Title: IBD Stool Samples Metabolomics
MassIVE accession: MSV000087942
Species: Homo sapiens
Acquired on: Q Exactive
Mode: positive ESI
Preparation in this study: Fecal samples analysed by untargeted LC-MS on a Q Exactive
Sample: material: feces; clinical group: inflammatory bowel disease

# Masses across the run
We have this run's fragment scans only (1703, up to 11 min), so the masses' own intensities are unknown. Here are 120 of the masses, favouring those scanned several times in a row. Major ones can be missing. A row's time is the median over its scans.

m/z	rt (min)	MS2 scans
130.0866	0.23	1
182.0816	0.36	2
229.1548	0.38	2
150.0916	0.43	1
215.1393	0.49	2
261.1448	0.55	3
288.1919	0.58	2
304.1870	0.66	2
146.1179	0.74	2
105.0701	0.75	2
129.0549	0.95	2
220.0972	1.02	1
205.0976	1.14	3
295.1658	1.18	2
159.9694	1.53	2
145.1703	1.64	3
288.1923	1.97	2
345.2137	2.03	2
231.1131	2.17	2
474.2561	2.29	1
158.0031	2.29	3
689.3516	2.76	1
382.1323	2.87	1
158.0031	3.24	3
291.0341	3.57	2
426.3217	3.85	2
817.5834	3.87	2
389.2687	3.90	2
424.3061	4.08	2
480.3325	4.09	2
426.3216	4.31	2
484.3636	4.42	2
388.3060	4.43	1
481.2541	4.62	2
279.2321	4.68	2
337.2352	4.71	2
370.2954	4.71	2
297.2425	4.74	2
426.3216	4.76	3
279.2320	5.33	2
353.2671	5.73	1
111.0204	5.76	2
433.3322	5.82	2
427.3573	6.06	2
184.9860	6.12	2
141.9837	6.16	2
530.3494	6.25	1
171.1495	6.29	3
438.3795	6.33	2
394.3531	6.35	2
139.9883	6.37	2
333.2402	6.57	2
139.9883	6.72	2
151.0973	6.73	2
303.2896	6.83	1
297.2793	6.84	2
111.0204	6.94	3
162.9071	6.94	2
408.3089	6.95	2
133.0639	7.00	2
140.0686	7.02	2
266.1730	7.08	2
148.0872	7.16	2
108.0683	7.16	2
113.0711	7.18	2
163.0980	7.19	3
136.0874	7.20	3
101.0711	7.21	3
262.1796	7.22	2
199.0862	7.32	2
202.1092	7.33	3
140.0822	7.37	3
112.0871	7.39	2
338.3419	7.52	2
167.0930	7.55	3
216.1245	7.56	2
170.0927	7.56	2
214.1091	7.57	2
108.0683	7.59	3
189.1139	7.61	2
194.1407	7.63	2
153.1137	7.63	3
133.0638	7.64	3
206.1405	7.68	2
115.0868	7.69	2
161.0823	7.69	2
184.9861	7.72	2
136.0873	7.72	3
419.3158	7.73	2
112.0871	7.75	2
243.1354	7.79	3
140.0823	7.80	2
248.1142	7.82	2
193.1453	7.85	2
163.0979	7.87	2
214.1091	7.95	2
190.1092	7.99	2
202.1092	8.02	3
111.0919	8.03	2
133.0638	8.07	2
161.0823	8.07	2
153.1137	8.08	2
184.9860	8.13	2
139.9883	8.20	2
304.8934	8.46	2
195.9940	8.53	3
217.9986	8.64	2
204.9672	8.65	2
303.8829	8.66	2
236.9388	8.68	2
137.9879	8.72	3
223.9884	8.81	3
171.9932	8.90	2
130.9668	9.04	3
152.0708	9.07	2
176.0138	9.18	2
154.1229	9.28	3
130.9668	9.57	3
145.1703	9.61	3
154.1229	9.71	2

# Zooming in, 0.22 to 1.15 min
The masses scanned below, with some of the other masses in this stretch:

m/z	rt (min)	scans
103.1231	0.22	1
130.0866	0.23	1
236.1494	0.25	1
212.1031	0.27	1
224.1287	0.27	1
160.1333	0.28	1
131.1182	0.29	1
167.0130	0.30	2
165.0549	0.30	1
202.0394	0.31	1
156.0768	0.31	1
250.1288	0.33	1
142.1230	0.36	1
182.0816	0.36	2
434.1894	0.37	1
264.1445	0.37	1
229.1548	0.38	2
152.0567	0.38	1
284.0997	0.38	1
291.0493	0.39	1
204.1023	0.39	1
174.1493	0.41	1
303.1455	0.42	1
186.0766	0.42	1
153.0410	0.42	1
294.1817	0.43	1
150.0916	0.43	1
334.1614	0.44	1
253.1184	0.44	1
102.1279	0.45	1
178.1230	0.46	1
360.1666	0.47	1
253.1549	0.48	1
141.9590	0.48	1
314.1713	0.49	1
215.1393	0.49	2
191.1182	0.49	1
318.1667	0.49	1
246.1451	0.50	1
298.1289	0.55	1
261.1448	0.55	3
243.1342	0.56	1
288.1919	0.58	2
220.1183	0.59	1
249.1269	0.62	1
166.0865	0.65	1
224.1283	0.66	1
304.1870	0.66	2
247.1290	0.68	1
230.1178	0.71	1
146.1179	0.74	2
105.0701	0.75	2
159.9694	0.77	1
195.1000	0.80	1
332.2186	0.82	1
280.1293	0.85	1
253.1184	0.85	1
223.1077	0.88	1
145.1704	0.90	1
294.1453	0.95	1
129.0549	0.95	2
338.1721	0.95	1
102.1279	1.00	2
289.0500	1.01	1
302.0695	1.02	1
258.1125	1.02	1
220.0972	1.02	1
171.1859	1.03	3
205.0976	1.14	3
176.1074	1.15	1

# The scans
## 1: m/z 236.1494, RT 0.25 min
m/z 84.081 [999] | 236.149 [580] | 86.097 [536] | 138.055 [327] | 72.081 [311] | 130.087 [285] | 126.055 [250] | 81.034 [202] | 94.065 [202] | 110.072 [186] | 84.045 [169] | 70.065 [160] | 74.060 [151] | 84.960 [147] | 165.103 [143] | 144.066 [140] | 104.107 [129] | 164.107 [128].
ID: Tentative composition C10H22NO5+. Confidence 0.68.
Fragment ions:
  236.149: C10H22NO5+ (precursor)
  164.107: C10H14NO+
  138.055: C7H8NO2+
  130.087: C6H12NO2+
  126.055: C6H8NO2+
  104.107: C5H14NO+
  94.065: C6H8N+
  86.097: C5H12N+
  84.081: C5H10N+
  84.045: C4H6NO+
  81.034: C5H5O+
  74.060: C3H8NO+
  72.081: C4H10N+
  70.065: C4H8N+

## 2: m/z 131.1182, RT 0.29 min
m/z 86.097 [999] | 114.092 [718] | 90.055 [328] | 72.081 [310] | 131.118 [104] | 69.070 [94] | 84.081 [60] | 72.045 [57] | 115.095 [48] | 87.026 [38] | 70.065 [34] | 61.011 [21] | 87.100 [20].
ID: The ion is C6H15N2O+. This scan alone may not settle the call. Confidence 0.96.
Ranked candidates for C6H14N2O [M+H]+:
  N-acetylputrescine, CC(=O)NCCCCN 0.16
  N-(5-aminopentyl)formamide, NCCCCCNC=O 0.03
  something else 0.81
Fragment ions:
  131.118: C6H15N2O+ (precursor)
  114.092: C6H12NO+ loss of NH3
  86.097: C5H12N+ loss of CH3NO
  84.081: C5H10N+ loss of CH5NO
  72.081: C4H10N+ loss of C2H5NO
  72.045: C3H6NO+ loss of C3H9N
  69.070: C5H9+ loss of CH6N2O

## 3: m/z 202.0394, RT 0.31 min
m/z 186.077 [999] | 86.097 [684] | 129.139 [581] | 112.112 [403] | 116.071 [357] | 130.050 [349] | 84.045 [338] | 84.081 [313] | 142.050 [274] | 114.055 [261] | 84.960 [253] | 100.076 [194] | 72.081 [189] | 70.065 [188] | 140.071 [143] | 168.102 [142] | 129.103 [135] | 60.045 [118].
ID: Tentative composition C5H8N5O2S+. Another ion of the same compound would help confirm this. Much of the strong signal is not assigned to this ion.

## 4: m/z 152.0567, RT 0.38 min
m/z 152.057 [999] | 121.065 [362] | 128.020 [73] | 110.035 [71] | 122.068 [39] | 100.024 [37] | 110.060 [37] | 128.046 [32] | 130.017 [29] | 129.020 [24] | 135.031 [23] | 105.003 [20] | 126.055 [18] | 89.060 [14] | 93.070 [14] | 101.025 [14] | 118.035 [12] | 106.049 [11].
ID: The ion is C5H6N5O+.

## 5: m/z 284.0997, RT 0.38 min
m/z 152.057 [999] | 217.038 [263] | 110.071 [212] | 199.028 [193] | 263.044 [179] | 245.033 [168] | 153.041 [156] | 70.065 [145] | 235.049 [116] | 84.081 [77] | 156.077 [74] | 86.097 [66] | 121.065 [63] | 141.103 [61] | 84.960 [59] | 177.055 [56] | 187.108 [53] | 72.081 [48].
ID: C10H14N5O5+; most likely C10H13N5O5 as [M+H]+. No structure assigned. This scan alone may not settle the call. Confidence 0.91.
Ranked candidates for C10H13N5O5 [M+H]+:
  Guanosine, Nc1nc2c(ncn2C2OC(CO)C(O)C2O)c(=O)[nH]1 0.08
  O=c1[nH]c(NC2OCC(O)C(O)C2O)nc2nc[nH]c12 0.03
  something else 0.89
Fragment ions:
  156.077: C6H10N3O2+
  153.041: C5H5N4O2+
  152.057: C5H6N5O+
  141.103: C7H13N2O+
  110.071: C5H8N3+
  84.081: C5H10N+
  72.081: C4H10N+
  70.065: C4H8N+

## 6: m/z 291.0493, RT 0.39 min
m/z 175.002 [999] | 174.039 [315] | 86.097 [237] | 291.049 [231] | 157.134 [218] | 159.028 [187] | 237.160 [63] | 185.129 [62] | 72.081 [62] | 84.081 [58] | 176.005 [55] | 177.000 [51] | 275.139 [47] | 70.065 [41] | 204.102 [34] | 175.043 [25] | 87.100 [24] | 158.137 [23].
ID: Tentatively Deoxyinosine, O=c1[nH]cnc2c1ncn2C1CC(O)C(CO)O1 (C10H12N4O4, [M+K]+). Confidence 0.54.
Ranked candidates for C10H12N4O4 [M+K]+:
  Deoxyinosine, O=c1[nH]cnc2c1ncn2C1CC(O)C(CO)O1 0.54
  something else 0.46
Fragment ions:
  291.049: C10H12KN4O4+ (precursor)
  174.039: C4H6N4O4+•
  84.081: C5H10N+
  72.081: C4H10N+
  70.065: C4H8N+

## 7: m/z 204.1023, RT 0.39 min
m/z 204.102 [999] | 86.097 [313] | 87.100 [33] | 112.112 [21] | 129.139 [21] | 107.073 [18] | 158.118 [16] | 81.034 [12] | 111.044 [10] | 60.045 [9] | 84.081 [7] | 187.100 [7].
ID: Tentative composition C12H14NO2+.

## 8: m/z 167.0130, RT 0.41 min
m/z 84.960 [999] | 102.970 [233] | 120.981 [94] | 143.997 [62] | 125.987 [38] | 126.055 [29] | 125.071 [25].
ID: Likely inorganic or metal-containing ion. Confidence 0.80.

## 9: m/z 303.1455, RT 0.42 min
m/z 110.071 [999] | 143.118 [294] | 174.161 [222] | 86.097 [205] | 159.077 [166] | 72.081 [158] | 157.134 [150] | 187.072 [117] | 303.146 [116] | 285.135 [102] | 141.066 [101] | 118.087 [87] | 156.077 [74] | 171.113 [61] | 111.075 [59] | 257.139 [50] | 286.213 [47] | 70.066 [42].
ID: Tentatively Histidinyl-Phenylalanine, NC(Cc1cnc[nH]1)C(=O)NC(Cc1ccccc1)C(=O)O or a related isomer (C15H18N4O3, [M+H]+). Confidence 0.51.
Ranked candidates for C15H18N4O3 [M+H]+:
  Histidinyl-Phenylalanine, NC(Cc1cnc[nH]1)C(=O)NC(Cc1ccccc1)C(=O)O 0.14
  Phe-his, NC(Cc1ccccc1)C(=O)NC(Cc1cnc[nH]1)C(=O)O 0.06
  something else 0.80
Fragment ions:
  303.146: C15H19N4O3+ (precursor)
  285.135: C15H17N4O2+ loss of H2O
  257.139: C14H17N4O+ loss of CH2O2
  171.113: C8H15N2O2+
  159.077: C6H11N2O3+
  156.077: C6H10N3O2+
  143.118: C7H15N2O+
  141.066: C6H9N2O2+
  118.087: C5H12NO2+
  110.071: C5H8N3+
  86.097: C5H12N+
  72.081: C4H10N+
  70.066: C4H8N+

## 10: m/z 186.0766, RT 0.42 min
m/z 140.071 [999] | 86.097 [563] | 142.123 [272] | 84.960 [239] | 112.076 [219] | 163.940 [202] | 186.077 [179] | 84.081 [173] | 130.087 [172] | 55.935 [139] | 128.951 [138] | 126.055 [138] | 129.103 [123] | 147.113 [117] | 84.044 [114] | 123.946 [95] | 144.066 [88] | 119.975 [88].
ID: Tentative composition C8H12NO4+. This scan alone may not settle the call. Confidence 0.73.
Fragment ions:
  186.077: C8H12NO4+ (precursor)
  144.066: C6H10NO3+ loss of C2H2O
  140.071: C7H10NO2+ loss of CH2O2
  130.087: C6H12NO2+ loss of C2O2
  126.055: C6H8NO2+ loss of C2H4O2
  112.076: C6H10NO+ loss of C2H2O3
  86.097: C5H12N+ loss of C3O4
  84.081: C5H10N+
  84.044: C4H6NO+

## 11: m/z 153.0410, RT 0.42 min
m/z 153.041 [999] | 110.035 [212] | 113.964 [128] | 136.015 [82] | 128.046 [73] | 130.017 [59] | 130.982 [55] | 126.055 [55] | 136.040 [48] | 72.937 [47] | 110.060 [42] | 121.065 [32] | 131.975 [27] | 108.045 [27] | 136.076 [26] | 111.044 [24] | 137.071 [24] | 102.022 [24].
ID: C5H5N4O2+; most likely C5H4N4O2 as [M+H]+. No structure assigned.

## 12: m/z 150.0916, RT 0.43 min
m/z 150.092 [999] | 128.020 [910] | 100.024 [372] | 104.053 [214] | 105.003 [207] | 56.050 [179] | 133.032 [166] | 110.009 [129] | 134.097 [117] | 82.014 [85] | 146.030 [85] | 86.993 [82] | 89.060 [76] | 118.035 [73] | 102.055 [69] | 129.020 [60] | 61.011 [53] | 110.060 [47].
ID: Tentative composition C9H12NO+. Another ion of the same compound would help confirm this. Much of the strong signal is not assigned to this ion.

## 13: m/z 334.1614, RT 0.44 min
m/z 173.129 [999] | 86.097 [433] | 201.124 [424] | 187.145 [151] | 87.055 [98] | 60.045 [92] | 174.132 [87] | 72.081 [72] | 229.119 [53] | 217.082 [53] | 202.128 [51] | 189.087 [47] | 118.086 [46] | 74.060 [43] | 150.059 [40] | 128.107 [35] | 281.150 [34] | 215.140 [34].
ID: C13H24N3O7+; most likely C13H23N3O7 as [M+H]+. No structure assigned. Confidence 0.98.
Ranked candidates for C13H23N3O7 [M+H]+:
  Ser-Leu-Asp, CC(C)CC(NC(=O)C(N)CO)C(=O)NC(CC(=O)O)C(=O)O 0.11
  Ser-Ile-Asp, CCC(C)C(NC(=O)C(N)CO)C(=O)NC(CC(=O)O)C(=O)O 0.03
  something else 0.86
Fragment ions:
  229.119: C10H17N2O4+
  217.082: C8H13N2O5+
  201.124: C9H17N2O3+
  189.087: C7H13N2O4+
  187.145: C9H19N2O2+
  173.129: C8H17N2O2+
  118.086: C5H12NO2+
  87.055: C3H7N2O+
  86.097: C5H12N+
  74.060: C3H8NO+
  72.081: C4H10N+
  60.045: C2H6NO+

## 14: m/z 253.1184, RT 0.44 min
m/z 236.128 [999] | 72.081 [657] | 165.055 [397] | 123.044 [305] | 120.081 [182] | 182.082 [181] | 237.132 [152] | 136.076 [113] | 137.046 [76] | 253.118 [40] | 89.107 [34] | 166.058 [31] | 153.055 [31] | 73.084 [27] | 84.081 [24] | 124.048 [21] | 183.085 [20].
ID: C12H17N2O4+; most likely C12H16N2O4 as [M+H]+. No structure assigned. Confidence 0.97.
Ranked candidates for C12H16N2O4 [M+H]+:
  CC(N)C(=O)NC(Cc1ccc(O)cc1)C(=O)O 0.48
  CNCC(=O)NC(Cc1ccc(O)cc1)C(=O)O 0.08
  H-Beta-Ala-Tyr-OH, NCCC(=O)NC(Cc1ccc(O)cc1)C(=O)O 0.05
  something else 0.39
Fragment ions:
  253.118: C12H17N2O4+ (precursor)
  182.082: C9H12NO3+ loss of C3H5NO
  165.055: C9H9O3+ loss of C3H8N2O
  136.076: C8H10NO+
  123.044: C7H7O2+
  120.081: C8H10N+
  72.081: C4H10N+

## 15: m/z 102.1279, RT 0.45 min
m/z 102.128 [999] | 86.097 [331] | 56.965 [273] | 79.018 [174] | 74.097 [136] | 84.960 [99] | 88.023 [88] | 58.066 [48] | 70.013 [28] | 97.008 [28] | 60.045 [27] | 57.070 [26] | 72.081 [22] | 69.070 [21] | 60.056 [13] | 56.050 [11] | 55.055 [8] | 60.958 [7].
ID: C6H16N+; most likely C6H15N as [M+H]+. No structure assigned.

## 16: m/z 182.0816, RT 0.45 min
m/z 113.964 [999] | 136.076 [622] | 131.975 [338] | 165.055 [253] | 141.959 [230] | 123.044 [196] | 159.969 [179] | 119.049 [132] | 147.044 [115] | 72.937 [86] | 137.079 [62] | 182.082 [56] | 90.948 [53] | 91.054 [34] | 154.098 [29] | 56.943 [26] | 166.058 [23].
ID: The ion is C9H12NO3+. Possibly formed in the source. Much of the strong signal is not assigned to this ion.

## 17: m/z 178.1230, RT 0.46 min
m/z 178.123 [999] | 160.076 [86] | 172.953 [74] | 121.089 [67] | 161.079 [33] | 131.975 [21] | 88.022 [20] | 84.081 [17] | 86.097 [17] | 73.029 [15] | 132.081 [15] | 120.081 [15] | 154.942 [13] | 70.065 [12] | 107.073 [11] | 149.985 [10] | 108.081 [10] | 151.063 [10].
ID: The ion is C11H16NO+. This scan alone may not settle the call.

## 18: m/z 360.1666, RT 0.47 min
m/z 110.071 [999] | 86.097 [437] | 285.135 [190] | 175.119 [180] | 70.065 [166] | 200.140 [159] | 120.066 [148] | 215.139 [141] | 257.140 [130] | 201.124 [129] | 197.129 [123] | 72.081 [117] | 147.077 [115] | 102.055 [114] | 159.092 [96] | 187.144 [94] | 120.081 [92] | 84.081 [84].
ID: [M+H]+ of C17H21N5O4; probably NC(Cc1cnc[nH]1)C(=O)NC(Cc1ccccc1)C(=O)NCC(=O)O or a near isomer. Confidence 0.74. Class: Polypeptides.
Fragment ions:
  285.135: C15H17N4O2+ loss of C2H5NO2
  257.140: C14H17N4O+
  201.124: C9H17N2O3+
  200.140: C9H18N3O2+
  197.129: C10H17N2O2+
  175.119: C6H15N4O2+
  159.092: C10H11N2+
  147.077: C5H11N2O3+
  120.081: C8H10N+
  120.066: C4H10NO3+
  110.071: C5H8N3+
  102.055: C4H8NO2+
  86.097: C5H12N+
  84.081: C5H10N+
  72.081: C4H10N+
  70.065: C4H8N+

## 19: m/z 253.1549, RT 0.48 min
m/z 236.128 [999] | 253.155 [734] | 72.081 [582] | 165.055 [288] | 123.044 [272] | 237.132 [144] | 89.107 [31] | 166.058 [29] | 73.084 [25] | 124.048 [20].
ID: Likely N-(4-aminobutyl)-3-(3,4-dihydroxyphenyl)propanimidic acid, NCCCCNC(=O)CCc1ccc(O)c(O)c1 (C13H20N2O3, [M+H]+). Confidence 0.77.
Ranked candidates for C13H20N2O3 [M+H]+:
  N-(4-aminobutyl)-3-(3,4-dihydroxyphenyl)propanimidic acid, NCCCCNC(=O)CCc1ccc(O)c(O)c1 0.77
  something else 0.23
Fragment ions:
  253.155: C13H21N2O3+ (precursor)
  236.128: C13H18NO3+ loss of NH3
  165.055: C9H9O3+ (*C(=O)CCc1ccc(O)c(O)c1)
  123.044: C7H7O2+ (*Cc1ccc(O)c(O)c1)
  72.081: C4H10N+ (*CCCCN)

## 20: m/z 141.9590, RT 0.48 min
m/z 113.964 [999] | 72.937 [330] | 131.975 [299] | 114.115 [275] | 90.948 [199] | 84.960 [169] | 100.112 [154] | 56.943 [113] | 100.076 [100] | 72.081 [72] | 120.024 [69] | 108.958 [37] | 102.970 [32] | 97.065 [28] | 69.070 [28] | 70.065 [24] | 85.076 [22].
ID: Likely inorganic or metal-containing ion. Confidence 0.80.

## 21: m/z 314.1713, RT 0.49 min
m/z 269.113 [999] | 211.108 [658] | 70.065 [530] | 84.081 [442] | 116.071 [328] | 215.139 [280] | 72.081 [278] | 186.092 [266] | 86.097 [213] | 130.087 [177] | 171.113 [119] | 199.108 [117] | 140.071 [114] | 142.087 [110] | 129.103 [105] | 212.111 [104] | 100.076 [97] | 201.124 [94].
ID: Tentative composition C14H24N3O5+. Confidence 0.66.
Fragment ions:
  269.113: C12H17N2O5+ loss of C2H7N
  215.139: C10H19N2O3+ loss of C4H5NO2
  211.108: C10H15N2O3+
  201.124: C9H17N2O3+
  199.108: C9H15N2O3+
  186.092: C12H12NO+
  171.113: C8H15N2O2+
  142.087: C7H12NO2+
  140.071: C7H10NO2+
  130.087: C6H12NO2+
  129.103: C6H13N2O+
  116.071: C5H10NO2+
  100.076: C5H10NO+
  86.097: C5H12N+
  84.081: C5H10N+
  72.081: C4H10N+
  70.065: C4H8N+

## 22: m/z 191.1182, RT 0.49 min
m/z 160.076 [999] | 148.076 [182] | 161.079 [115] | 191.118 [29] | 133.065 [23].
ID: Likely N-Methylserotonin, CNCCc1c[nH]c2ccc(O)cc12 (C11H14N2O, [M+H]+). Confidence 0.78. Class: Indoles and derivatives.
Ranked candidates for C11H14N2O [M+H]+:
  N-Methylserotonin, CNCCc1c[nH]c2ccc(O)cc12 0.78
  something else 0.22
Fragment ions:
  191.118: C11H15N2O+ (precursor)
  160.076: C10H10NO+ loss of CH5N
  148.076: C9H10NO+ loss of C2H5N

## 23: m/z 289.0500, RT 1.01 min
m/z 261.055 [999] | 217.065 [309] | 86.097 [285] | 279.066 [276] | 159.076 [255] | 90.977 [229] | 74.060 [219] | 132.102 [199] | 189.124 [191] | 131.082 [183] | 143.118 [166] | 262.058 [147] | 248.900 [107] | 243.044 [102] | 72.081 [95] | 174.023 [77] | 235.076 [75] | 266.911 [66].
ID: Mass differences fit CO to 261.055, CH2O2 to 243.044. Small ions: 159.076 C6H11N2O3+, 131.082 C5H11N2O2+, 86.097 C5H12N+, 74.060 C3H8NO+, 72.081 C4H10N+. Often a marker: 86.097 (leucine or isoleucine immonium); isomers are possible. Candidate ion formulas, none certain: C10H13N2O6S+, score 0.09. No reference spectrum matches.

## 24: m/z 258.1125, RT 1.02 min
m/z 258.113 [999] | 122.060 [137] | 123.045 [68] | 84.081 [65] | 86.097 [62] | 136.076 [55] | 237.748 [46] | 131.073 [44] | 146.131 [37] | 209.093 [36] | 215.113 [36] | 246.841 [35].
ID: Tentative composition C15H16NO3+. Confidence 0.86.
Fragment ions:
  258.113: C15H16NO3+ (precursor)
  136.076: C8H10NO+
  131.073: C9H9N+•
  123.045: C7H7O2+
  122.060: C7H8NO+
  84.081: C5H10N+

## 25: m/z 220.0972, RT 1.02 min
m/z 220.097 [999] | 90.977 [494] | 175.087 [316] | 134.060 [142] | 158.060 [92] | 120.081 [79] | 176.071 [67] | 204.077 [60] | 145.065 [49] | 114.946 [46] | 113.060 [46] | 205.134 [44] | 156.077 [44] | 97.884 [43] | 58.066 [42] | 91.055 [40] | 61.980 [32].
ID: The ion is C12H14NO3+. This scan alone may not settle the call.

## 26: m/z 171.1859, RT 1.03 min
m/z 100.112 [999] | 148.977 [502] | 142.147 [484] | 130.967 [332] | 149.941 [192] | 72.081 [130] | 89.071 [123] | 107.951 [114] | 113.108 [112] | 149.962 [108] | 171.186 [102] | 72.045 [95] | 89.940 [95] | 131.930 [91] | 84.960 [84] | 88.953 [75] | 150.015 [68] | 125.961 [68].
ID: C10H23N2+; most likely C10H22N2 as [M+H]+. No structure assigned. Confidence 0.86.
Ranked candidates for C10H22N2 [M+H]+:
  N,N,N',N'-tetraethylethene-1,2-diamine, CCN(C=CN(CC)CC)CC 0.17
  something else 0.83
Fragment ions:
  171.186: C10H23N2+ (precursor)
  113.108: C6H13N2+ loss of C4H10
  100.112: C6H14N+ loss of C4H9N
  72.081: C4H10N+ loss of C6H13N

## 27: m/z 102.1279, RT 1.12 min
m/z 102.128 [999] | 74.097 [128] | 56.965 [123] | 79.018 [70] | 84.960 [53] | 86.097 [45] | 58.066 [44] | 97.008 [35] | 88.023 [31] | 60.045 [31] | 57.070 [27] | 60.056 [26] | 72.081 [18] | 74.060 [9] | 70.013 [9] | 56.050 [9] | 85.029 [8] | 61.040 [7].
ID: Tentatively Triethylamine, CCN(CC)CC (C6H15N, [M+H]+).

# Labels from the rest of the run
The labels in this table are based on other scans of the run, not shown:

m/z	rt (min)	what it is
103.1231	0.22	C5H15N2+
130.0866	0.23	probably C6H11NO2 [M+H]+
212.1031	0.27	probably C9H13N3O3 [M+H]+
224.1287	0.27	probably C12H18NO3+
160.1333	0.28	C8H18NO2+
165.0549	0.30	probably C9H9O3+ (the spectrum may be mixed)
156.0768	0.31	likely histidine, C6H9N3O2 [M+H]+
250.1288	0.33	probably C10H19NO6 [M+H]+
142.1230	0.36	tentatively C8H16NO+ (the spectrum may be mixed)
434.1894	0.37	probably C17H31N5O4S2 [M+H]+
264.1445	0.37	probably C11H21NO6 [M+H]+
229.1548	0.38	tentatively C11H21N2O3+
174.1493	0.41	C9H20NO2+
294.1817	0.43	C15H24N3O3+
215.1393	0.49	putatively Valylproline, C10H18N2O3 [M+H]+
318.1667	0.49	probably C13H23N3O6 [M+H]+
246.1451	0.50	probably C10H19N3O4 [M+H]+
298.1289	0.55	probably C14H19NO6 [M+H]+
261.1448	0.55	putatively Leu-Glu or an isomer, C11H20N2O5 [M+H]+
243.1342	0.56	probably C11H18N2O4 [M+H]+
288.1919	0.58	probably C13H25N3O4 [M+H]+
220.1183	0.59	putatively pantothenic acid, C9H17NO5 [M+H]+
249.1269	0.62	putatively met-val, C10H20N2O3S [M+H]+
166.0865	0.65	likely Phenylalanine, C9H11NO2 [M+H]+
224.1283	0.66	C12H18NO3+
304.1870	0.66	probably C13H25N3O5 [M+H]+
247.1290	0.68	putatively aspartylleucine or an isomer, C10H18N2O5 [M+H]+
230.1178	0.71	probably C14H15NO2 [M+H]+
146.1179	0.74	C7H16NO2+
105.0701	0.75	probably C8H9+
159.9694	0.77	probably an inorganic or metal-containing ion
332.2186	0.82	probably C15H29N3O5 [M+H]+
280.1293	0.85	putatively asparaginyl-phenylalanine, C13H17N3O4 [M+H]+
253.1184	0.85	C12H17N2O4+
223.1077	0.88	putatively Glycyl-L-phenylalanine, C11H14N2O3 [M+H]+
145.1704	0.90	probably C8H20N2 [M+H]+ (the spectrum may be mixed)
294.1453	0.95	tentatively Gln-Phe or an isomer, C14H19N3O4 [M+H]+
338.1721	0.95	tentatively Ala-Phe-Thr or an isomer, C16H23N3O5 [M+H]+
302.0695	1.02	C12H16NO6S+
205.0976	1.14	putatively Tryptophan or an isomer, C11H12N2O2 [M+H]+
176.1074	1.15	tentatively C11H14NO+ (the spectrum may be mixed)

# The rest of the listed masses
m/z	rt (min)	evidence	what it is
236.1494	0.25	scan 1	tentatively C10H22NO5+
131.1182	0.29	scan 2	probably C6H15N2O+
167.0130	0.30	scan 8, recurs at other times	probably an inorganic or metal-containing ion (perhaps background, or a peak's tail)
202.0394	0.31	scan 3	tentatively C5H8N5O2S+ (the spectrum may be mixed)
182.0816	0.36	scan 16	probably C9H12NO3+ (the spectrum may be mixed)
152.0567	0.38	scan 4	probably C5H6N5O+
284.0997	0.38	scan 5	probably C10H13N5O5 [M+H]+
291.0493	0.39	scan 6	tentatively Deoxyinosine, C10H12N4O4 [M+K]+
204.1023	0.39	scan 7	tentatively C12H14NO2+
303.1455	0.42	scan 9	tentatively Histidinyl-Phenylalanine or an isomer, C15H18N4O3 [M+H]+
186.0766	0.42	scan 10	tentatively C8H12NO4+
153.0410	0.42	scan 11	probably C5H4N4O2 [M+H]+
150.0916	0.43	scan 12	tentatively C9H12NO+ (the spectrum may be mixed)
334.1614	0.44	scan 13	probably C13H23N3O7 [M+H]+
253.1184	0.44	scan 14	probably C12H16N2O4 [M+H]+
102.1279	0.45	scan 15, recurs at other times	probably C6H15N [M+H]+ (perhaps background, or a peak's tail)
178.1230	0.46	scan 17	probably C11H16NO+
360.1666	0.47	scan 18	likely NC(Cc1cnc[nH]1)C(=O)NC(Cc1ccccc1)C(=O)NCC(=O)O or an isomer, C17H21N5O4 [M+H]+
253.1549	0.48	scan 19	likely N-(4-aminobutyl)-3-(3,4-dihydroxyphenyl)propanimidic acid, C13H20N2O3 [M+H]+
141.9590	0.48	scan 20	probably an inorganic or metal-containing ion
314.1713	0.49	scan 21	tentatively C14H24N3O5+
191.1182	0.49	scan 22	likely N-Methylserotonin, C11H14N2O [M+H]+
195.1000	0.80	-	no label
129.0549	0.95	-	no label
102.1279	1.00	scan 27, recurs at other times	tentatively Triethylamine, C6H15N [M+H]+, usually a lab contaminant (perhaps background, or a peak's tail)
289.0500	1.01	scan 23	no label
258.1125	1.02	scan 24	tentatively C15H16NO3+
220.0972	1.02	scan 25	probably C12H14NO3+
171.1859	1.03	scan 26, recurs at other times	probably C10H22N2 [M+H]+ (perhaps background, or a peak's tail)